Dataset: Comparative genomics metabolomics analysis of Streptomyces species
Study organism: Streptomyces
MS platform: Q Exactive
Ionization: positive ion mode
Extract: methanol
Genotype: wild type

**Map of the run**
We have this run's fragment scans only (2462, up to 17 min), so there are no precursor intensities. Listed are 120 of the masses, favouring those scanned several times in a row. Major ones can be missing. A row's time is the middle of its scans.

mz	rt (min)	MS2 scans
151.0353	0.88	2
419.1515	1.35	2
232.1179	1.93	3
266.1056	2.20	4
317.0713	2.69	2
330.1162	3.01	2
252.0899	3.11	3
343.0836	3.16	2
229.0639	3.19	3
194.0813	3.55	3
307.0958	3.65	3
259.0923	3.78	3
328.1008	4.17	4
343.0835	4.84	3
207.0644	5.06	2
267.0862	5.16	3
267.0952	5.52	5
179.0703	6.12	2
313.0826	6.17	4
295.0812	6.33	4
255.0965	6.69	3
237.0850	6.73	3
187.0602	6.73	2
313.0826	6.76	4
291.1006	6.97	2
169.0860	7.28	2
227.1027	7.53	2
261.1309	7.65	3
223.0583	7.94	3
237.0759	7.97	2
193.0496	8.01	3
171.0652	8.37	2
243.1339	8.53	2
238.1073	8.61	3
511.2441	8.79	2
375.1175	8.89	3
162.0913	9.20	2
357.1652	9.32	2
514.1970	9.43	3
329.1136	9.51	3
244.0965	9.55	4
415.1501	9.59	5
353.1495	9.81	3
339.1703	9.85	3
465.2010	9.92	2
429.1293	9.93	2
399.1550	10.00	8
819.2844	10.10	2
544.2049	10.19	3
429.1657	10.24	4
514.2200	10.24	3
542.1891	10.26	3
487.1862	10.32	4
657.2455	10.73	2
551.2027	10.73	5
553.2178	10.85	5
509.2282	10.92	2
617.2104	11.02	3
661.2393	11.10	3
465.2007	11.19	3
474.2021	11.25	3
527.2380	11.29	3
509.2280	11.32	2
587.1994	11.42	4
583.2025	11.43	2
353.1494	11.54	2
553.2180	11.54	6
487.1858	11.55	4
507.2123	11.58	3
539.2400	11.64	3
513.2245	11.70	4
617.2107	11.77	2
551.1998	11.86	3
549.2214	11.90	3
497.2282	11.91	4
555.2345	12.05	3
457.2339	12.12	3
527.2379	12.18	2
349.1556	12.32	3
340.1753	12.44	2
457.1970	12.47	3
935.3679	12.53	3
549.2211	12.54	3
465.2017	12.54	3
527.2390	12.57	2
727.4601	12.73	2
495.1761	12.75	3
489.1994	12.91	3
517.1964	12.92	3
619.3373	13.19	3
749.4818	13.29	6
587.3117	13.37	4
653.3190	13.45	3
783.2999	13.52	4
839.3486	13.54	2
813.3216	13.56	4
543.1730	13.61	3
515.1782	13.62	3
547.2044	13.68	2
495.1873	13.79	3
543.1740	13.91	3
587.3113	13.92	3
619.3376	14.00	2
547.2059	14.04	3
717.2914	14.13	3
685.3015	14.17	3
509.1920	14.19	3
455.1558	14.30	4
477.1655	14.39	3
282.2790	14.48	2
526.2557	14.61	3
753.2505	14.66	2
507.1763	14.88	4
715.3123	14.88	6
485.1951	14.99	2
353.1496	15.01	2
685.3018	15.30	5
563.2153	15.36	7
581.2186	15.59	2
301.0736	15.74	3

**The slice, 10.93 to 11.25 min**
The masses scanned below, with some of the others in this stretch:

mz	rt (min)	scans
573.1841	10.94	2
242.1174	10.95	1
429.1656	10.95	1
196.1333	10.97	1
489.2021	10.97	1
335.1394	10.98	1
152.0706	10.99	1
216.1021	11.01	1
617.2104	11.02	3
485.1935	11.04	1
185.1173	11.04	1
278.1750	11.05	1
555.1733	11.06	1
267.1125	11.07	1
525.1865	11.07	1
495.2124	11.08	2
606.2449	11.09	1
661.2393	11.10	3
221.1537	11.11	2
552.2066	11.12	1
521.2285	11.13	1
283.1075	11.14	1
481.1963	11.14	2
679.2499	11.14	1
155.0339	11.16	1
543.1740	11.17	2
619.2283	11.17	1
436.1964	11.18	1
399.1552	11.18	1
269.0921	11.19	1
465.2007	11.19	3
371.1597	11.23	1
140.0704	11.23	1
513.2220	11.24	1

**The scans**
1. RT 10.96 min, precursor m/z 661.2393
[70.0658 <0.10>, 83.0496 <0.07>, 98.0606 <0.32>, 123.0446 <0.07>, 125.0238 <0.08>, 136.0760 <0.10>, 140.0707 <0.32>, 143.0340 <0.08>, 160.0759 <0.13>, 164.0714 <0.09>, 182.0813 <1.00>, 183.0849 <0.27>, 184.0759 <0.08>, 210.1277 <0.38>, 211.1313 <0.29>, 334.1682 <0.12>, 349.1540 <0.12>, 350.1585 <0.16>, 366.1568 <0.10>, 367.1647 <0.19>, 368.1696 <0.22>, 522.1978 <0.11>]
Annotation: By mass alone: 143.0340 C6H7O4+, 140.0707 C7H10NO2+, 136.0760 C8H10NO+, 125.0238 C6H5O3+, 123.0446 C7H7O2+, 98.0606 C5H8NO+, 83.0496 C5H7O+, 70.0658 C4H8N+. Formula: undetermined. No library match.

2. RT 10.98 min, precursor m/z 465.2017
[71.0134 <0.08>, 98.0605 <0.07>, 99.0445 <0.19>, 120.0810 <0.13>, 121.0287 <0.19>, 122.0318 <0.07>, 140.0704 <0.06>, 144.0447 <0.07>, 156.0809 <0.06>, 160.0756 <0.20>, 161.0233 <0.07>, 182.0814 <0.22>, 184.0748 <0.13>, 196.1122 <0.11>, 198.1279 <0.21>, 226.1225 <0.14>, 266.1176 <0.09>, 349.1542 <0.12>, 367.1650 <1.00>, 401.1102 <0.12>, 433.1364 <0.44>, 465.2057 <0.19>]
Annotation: By mass alone: 160.0756 C10H10NO+, 156.0809 C11H10N+, 120.0810 C8H10N+, 99.0445 C5H7O2+, 98.0605 C5H8NO+. Formula: undetermined. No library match.

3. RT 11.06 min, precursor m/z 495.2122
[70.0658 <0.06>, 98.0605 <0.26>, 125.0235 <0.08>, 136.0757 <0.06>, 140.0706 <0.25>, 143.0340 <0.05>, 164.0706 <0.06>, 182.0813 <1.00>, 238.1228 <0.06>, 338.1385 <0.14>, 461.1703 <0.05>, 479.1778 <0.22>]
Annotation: By mass alone: 143.0340 C6H7O4+, 140.0706 C7H10NO2+, 136.0757 C8H10NO+, 125.0235 C6H5O3+, 98.0605 C5H8NO+. Candidate ion formulas, none certain: C27H31N2O7+ 0.44. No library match.

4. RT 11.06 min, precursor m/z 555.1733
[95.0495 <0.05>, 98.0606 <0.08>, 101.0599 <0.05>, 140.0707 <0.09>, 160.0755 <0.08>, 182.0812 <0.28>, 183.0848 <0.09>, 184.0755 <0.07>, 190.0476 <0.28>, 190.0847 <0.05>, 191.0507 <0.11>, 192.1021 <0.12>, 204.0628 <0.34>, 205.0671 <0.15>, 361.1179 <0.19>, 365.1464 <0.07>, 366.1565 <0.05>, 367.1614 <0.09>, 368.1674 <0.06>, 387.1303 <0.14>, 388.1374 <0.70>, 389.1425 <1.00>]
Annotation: By mass alone: 140.0707 C7H10NO2+, 98.0606 C5H8NO+, 95.0495 C6H7O+. Formula: undetermined. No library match.

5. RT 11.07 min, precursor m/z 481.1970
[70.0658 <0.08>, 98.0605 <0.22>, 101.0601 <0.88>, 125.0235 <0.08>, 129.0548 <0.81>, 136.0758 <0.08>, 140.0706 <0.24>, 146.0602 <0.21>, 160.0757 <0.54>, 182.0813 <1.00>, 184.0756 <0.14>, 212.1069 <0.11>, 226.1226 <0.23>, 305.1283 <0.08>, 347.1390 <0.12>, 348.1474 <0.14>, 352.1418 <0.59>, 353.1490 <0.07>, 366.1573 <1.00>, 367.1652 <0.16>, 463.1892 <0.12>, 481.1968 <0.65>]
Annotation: Best ion formula, uncertain: C26H29N2O7+. (p = 0.65).
Assigned peaks:
m/z 481.1968 C26H29N2O7+ precursor
m/z 367.1652 C21H23N2O4+
m/z 366.1573 C21H22N2O4+•
m/z 352.1418 C20H20N2O4+•
m/z 348.1474 C21H20N2O3+•
m/z 347.1390 C21H19N2O3+
m/z 305.1283 C19H17N2O2+
m/z 226.1226 C15H16NO+
m/z 212.1069 C14H14NO+
m/z 184.0756 C12H10NO+
m/z 182.0813 C9H12NO3+
m/z 160.0757 C10H10NO+
m/z 146.0602 C9H8NO+
m/z 140.0706 C7H10NO2+
m/z 136.0758 C8H10NO+
m/z 129.0548 C6H9O3+
m/z 125.0235 C6H5O3+
m/z 101.0601 C5H9O2+
m/z 98.0605 C5H8NO+
m/z 70.0658 C4H8N+

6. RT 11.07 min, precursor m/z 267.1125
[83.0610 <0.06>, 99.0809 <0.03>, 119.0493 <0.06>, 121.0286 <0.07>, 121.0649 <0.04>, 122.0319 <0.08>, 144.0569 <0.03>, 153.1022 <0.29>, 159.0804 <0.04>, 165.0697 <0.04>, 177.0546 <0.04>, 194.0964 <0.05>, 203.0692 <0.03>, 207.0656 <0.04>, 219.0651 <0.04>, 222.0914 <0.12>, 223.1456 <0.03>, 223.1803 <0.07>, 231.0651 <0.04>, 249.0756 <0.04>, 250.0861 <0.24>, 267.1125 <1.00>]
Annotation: Ion C16H15N2O2+, likely [M+H]+ of C16H14N2O2; structure open. (p = 0.77).
Assigned peaks:
m/z 267.1125 C16H15N2O2+ precursor
m/z 250.0861 C16H12NO2+
m/z 222.0914 C15H12NO+
m/z 194.0964 C14H12N+
m/z 165.0697 C13H9+
m/z 159.0804 C11H11O+
m/z 144.0569 C10H8O+•
m/z 121.0649 C8H9O+
m/z 121.0286 C7H5O2+
m/z 119.0493 C8H7O+
m/z 83.0610 C4H7N2+

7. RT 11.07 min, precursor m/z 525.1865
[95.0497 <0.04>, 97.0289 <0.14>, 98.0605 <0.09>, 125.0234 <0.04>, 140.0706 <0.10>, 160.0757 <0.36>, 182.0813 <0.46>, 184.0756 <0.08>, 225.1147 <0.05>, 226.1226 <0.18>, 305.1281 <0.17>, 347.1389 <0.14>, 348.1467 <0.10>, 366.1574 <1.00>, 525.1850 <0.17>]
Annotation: Candidate ion formulas, none certain: C27H29N2O9+ 0.83. If right, neutral C27H28N2O9, [M+H]+. Assuming C27H29N2O9+: assigned ions: 347.1389 C21H19N2O3+, 226.1226 C15H16NO+, 184.0756 C12H10NO+, 182.0813 C9H12NO3+, 160.0757 C10H10NO+, 140.0706 C7H10NO2+, 125.0234 C6H5O3+, 98.0605 C5H8NO+, 97.0289 C5H5O2+, 95.0497 C6H7O+. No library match.

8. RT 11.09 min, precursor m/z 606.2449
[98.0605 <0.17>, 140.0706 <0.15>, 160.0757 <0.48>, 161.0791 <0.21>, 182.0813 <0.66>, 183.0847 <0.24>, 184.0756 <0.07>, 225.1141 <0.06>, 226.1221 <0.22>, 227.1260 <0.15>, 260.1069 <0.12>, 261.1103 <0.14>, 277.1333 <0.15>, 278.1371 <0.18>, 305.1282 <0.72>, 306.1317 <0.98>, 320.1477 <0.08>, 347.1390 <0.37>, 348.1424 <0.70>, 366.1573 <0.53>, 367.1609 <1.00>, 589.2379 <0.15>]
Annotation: By mass alone: 160.0757 C10H10NO+, 140.0706 C7H10NO2+, 98.0605 C5H8NO+. Formula: undetermined. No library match.

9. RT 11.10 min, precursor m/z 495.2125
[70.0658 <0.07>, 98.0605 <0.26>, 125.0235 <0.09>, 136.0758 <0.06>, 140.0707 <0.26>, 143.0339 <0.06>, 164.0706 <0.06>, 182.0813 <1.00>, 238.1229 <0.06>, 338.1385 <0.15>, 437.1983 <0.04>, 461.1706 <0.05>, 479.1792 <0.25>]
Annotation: Candidate ion formulas, none certain: C27H31N2O7+ 0.65. If right, neutral C27H30N2O7, [M+H]+. Assuming C27H31N2O7+: assigned product ions: 461.1706 C26H25N2O6+, 338.1385 C20H20NO4+, 238.1229 C16H16NO+, 182.0813 C9H12NO3+, 164.0706 C9H10NO2+, 143.0339 C6H7O4+, 140.0707 C7H10NO2+, 136.0758 C8H10NO+, 125.0235 C6H5O3+, 98.0605 C5H8NO+, 70.0658 C4H8N+. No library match.

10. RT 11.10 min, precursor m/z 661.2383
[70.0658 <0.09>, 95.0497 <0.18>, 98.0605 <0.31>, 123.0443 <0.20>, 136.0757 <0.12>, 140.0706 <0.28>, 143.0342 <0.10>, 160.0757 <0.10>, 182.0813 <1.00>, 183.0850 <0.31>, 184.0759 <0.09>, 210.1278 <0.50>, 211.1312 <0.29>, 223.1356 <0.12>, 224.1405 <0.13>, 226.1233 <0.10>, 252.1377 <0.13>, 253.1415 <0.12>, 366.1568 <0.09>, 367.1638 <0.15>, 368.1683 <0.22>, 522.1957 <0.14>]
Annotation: By mass alone: 160.0757 C10H10NO+, 143.0342 C6H7O4+, 140.0706 C7H10NO2+, 136.0757 C8H10NO+, 123.0443 C7H7O2+, 98.0605 C5H8NO+, 95.0497 C6H7O+. Formula: undetermined. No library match.

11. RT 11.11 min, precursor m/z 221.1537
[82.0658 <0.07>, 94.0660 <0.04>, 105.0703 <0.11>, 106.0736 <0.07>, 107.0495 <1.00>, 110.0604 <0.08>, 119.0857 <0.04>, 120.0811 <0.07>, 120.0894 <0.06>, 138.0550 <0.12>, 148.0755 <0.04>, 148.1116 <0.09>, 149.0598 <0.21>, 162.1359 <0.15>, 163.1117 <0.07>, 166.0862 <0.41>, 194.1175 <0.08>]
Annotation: Ion C14H21O2+, likely [M+H]+ of C14H20O2; structure open. (p = 0.82).
Assigned peaks:
m/z 163.1117 C11H15O+
m/z 149.0598 C9H9O2+
m/z 119.0857 C9H11+
m/z 107.0495 C7H7O+
m/z 105.0703 C8H9+

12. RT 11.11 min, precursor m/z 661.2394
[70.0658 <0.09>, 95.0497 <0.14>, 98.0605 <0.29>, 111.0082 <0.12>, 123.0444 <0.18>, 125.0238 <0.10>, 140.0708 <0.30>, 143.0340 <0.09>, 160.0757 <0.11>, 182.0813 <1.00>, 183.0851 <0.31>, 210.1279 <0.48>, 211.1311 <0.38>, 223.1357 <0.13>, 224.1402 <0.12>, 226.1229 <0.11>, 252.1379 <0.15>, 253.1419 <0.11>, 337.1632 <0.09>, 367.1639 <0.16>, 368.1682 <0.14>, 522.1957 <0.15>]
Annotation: By mass alone: 160.0757 C10H10NO+, 143.0340 C6H7O4+, 140.0708 C7H10NO2+, 125.0238 C6H5O3+, 123.0444 C7H7O2+, 111.0082 C5H3O3+, 98.0605 C5H8NO+, 95.0497 C6H7O+. Formula: undetermined. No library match.

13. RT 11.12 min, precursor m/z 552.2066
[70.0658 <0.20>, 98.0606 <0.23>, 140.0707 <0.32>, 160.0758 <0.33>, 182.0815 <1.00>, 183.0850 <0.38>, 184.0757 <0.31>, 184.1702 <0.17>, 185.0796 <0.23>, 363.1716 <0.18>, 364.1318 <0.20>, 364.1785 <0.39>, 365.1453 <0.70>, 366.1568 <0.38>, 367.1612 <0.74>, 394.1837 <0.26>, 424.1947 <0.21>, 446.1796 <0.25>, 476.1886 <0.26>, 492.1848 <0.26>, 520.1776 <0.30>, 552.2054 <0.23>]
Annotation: By mass alone: 140.0707 C7H10NO2+, 98.0606 C5H8NO+. Formula: undetermined. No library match.

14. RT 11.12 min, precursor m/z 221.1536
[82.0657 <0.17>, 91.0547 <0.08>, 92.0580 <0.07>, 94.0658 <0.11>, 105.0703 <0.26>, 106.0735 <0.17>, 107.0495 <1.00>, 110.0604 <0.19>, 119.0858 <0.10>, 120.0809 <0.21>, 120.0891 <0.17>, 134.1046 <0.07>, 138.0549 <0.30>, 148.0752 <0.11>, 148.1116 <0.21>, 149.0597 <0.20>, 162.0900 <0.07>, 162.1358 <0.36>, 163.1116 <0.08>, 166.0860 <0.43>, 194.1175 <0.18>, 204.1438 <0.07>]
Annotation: By mass alone: 163.1116 C11H15O+, 119.0858 C9H11+, 107.0495 C7H7O+, 105.0703 C8H9+, 91.0547 C7H7+. Formula: undetermined. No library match.

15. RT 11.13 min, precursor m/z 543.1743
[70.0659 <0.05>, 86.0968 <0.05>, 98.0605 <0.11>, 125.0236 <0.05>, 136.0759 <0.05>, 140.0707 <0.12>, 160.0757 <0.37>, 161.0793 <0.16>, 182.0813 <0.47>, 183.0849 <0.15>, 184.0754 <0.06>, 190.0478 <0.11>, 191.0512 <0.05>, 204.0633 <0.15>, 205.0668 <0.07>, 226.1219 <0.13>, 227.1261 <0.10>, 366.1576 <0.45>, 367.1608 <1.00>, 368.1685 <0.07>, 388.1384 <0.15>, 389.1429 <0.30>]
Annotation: By mass alone: 160.0757 C10H10NO+, 140.0707 C7H10NO2+, 125.0236 C6H5O3+, 98.0605 C5H8NO+, 86.0968 C5H12N+. Formula: undetermined. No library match.

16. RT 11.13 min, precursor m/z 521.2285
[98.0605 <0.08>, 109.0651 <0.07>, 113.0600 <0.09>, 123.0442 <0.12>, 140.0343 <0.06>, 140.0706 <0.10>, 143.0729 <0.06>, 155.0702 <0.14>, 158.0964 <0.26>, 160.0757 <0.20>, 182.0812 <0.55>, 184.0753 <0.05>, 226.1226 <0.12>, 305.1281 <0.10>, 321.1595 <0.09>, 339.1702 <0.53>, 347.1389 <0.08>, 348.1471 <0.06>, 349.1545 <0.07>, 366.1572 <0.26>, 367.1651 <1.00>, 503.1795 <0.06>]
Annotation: Candidate ion formulas, none certain: C29H33N2O7+ 0.73. If right, neutral C29H32N2O7, [M+H]+. Assuming C29H33N2O7+: fragments: 367.1651 C21H23N2O4+, 349.1545 C21H21N2O3+, 347.1389 C21H19N2O3+, 339.1702 C20H23N2O3+, 321.1595 C20H21N2O2+, 226.1226 C15H16NO+, 184.0753 C12H10NO+, 182.0812 C9H12NO3+, 160.0757 C10H10NO+, 158.0964 C11H12N+, 155.0702 C8H11O3+, 140.0706 C7H10NO2+, 140.0343 C6H6NO3+, 123.0442 C7H7O2+, 113.0600 C6H9O2+, 109.0651 C7H9O+, 98.0605 C5H8NO+. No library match.

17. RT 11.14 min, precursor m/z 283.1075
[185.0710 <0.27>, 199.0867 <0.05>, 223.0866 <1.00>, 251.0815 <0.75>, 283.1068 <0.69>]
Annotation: Ion C16H15N2O3+, likely [M+H]+ of C16H14N2O3; structure open. (p = 0.99).
Chance of each structure for C16H14N2O3 [M+H]+:
COC(=O)CCC(=O)c1nccc2c1[nH]c1ccccc12 (in silico), p=0.12
not listed, p=0.88
Assigned peaks:
m/z 283.1068 C16H15N2O3+ precursor
m/z 251.0815 C15H11N2O2+
m/z 223.0866 C14H11N2O+
m/z 199.0867 C12H11N2O+
m/z 185.0710 C11H9N2O+

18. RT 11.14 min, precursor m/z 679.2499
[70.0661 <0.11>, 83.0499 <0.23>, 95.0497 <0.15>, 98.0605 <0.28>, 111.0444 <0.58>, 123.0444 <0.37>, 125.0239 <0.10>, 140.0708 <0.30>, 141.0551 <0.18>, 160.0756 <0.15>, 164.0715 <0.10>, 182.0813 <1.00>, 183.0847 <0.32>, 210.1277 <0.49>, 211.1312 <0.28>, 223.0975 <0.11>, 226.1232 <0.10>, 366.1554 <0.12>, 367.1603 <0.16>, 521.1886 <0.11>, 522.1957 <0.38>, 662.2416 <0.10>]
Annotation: By mass alone: 160.0756 C10H10NO+, 141.0551 C7H9O3+, 140.0708 C7H10NO2+, 125.0239 C6H5O3+, 123.0444 C7H7O2+, 111.0444 C6H7O2+, 98.0605 C5H8NO+, 95.0497 C6H7O+. Formula: undetermined. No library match.

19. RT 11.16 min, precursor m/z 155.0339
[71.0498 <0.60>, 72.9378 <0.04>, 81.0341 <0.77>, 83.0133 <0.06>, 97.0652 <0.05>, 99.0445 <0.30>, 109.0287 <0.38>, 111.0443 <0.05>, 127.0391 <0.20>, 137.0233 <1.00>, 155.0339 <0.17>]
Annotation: [M+H]+ of C7H6O4; probably patulin, O=C1C=C2C(=CCOC2O)O1 or a near isomer. (p = 0.75).
Chance of each structure for C7H6O4 [M+H]+:
patulin, O=C1C=C2C(=CCOC2O)O1, p=0.49
neopatulin, O=C1C=C2COC(O)C=C2O1, p=0.06
not listed, p=0.45
Assigned peaks:
m/z 155.0339 C7H7O4+ precursor
m/z 137.0233 C7H5O3+
m/z 127.0391 C6H7O3+
m/z 111.0443 C6H7O2+
m/z 109.0287 C6H5O2+
m/z 99.0445 C5H7O2+
m/z 83.0133 C4H3O2+
m/z 81.0341 C5H5O+
m/z 71.0498 C4H7O+

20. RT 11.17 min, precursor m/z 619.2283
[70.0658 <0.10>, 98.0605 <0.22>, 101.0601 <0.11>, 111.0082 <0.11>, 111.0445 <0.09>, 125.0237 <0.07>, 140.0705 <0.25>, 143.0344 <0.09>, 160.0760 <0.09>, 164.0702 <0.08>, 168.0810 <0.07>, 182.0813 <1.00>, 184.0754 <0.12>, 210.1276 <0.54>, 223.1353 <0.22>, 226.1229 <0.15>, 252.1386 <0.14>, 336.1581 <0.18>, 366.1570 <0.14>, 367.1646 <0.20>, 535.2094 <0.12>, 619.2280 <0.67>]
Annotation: By mass alone: 143.0344 C6H7O4+, 140.0705 C7H10NO2+, 125.0237 C6H5O3+, 111.0445 C6H7O2+, 111.0082 C5H3O3+, 101.0601 C5H9O2+, 98.0605 C5H8NO+. Formula: undetermined. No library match.

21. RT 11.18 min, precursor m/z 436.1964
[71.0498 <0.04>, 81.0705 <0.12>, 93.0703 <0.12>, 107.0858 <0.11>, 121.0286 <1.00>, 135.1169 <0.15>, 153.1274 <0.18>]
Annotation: Ion formula C22H30NO8+; adduct and structure open. (p = 0.95).
Assigned peaks:
m/z 153.1274 C10H17O+
m/z 135.1169 C10H15+
m/z 121.0286 C7H5O2+
m/z 107.0858 C8H11+
m/z 93.0703 C7H9+
m/z 81.0705 C6H9+
m/z 71.0498 C4H7O+

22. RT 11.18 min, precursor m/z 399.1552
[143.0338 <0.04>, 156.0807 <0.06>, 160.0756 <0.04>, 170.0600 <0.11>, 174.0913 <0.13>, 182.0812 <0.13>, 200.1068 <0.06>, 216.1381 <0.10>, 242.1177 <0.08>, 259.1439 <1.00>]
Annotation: By mass alone: 174.0913 C11H12NO+, 156.0807 C11H10N+. Formula: undetermined. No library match.

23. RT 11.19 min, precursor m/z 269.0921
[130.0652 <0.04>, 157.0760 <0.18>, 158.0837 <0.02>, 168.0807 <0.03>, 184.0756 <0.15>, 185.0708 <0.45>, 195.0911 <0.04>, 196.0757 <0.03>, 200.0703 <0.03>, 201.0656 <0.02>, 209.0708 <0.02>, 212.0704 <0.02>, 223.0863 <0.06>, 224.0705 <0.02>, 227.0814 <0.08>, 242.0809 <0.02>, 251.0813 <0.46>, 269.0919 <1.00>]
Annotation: Ion C15H13N2O3+; neutral C15H12N2O3, RDBE 11; structure open.
Assigned peaks:
m/z 269.0919 C15H13N2O3+ precursor
m/z 251.0813 C15H11N2O2+
m/z 242.0809 C14H12NO3+
m/z 227.0814 C13H11N2O2+
m/z 224.0705 C14H10NO2+
m/z 223.0863 C14H11N2O+
m/z 212.0704 C13H10NO2+
m/z 209.0708 C13H9N2O+
m/z 201.0656 C11H9N2O2+
m/z 200.0703 C12H10NO2+
m/z 196.0757 C13H10NO+
m/z 185.0708 C11H9N2O+
m/z 184.0756 C12H10NO+
m/z 168.0807 C12H10N+
m/z 157.0760 C10H9N2+
m/z 130.0652 C9H8N+

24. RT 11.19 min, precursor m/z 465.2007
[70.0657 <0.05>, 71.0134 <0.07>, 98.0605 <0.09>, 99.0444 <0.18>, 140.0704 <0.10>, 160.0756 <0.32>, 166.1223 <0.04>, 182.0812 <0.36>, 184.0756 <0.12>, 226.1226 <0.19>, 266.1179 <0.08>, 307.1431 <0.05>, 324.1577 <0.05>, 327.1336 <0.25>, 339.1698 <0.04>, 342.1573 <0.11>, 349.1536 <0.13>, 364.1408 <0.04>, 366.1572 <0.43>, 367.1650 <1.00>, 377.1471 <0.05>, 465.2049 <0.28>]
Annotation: By mass alone: 160.0756 C10H10NO+, 99.0444 C5H7O2+, 98.0605 C5H8NO+, 70.0657 C4H8N+. Formula: undetermined. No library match.

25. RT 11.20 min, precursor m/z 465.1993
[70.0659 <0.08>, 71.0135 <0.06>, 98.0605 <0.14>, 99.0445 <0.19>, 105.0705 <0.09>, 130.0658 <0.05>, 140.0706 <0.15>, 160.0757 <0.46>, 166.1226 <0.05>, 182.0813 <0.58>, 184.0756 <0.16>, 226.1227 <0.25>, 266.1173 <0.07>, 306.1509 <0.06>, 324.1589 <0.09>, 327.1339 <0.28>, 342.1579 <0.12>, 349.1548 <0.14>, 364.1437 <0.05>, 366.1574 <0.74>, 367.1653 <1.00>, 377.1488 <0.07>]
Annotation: By mass alone: 166.1226 C10H16NO+, 160.0757 C10H10NO+, 140.0706 C7H10NO2+, 130.0658 C9H8N+, 105.0705 C8H9+, 99.0445 C5H7O2+, 98.0605 C5H8NO+. Formula: undetermined. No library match.

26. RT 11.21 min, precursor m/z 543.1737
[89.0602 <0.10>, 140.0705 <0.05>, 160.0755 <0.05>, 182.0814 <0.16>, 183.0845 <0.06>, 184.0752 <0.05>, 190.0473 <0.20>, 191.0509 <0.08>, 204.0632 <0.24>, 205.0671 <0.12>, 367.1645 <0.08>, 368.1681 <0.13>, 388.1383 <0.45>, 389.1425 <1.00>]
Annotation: By mass alone: 140.0705 C7H10NO2+, 89.0602 C4H9O2+. Formula: undetermined. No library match.

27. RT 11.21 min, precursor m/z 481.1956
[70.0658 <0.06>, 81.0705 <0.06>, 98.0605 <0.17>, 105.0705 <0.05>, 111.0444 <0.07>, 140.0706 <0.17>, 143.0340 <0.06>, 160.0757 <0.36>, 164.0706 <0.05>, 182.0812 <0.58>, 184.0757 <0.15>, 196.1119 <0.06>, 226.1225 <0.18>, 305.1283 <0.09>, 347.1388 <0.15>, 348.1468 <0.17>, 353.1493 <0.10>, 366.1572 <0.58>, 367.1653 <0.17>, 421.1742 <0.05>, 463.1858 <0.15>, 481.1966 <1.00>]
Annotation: Best ion formula, uncertain: C26H29N2O7+. (p = 0.70).
Assigned peaks:
m/z 481.1966 C26H29N2O7+ precursor
m/z 367.1653 C21H23N2O4+
m/z 366.1572 C21H22N2O4+•
m/z 348.1468 C21H20N2O3+•
m/z 347.1388 C21H19N2O3+
m/z 305.1283 C19H17N2O2+
m/z 226.1225 C15H16NO+
m/z 196.1119 C14H14N+
m/z 184.0757 C12H10NO+
m/z 182.0812 C9H12NO3+
m/z 164.0706 C9H10NO2+
m/z 160.0757 C10H10NO+
m/z 143.0340 C6H7O4+
m/z 140.0706 C7H10NO2+
m/z 111.0444 C6H7O2+
m/z 105.0705 C8H9+
m/z 98.0605 C5H8NO+
m/z 81.0705 C6H9+
m/z 70.0658 C4H8N+

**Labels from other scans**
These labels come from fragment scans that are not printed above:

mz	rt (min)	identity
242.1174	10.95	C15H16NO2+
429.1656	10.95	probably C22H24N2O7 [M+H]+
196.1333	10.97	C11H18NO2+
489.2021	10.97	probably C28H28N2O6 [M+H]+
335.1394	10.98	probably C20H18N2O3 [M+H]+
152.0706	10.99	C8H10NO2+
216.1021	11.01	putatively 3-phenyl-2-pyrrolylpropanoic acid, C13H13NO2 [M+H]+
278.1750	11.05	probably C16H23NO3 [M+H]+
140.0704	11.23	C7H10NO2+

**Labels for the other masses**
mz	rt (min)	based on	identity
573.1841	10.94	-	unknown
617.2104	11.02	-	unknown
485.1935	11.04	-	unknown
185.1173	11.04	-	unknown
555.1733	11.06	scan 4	unknown
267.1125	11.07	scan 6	probably C16H14N2O2 [M+H]+
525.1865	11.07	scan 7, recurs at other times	unknown (perhaps background, or a peak's tail)
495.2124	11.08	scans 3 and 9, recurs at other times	unknown (perhaps background, or a peak's tail)
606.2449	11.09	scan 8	unknown
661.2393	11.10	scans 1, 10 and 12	unknown
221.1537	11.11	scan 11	probably C14H20O2 [M+H]+
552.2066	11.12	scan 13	unknown
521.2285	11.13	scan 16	unknown
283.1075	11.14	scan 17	probably C16H14N2O3 [M+H]+
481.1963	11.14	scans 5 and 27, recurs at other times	tentatively C26H29N2O7+ (perhaps background, or a peak's tail)
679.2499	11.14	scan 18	unknown
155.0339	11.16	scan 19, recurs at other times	likely patulin or an isomer, C7H6O4 [M+H]+ (perhaps background, or a peak's tail)
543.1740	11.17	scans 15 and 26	unknown
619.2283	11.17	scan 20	unknown
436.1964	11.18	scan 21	C22H30NO8+
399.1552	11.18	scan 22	unknown
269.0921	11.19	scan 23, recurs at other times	C15H13N2O3+ (perhaps background, or a peak's tail)
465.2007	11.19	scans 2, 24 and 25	unknown
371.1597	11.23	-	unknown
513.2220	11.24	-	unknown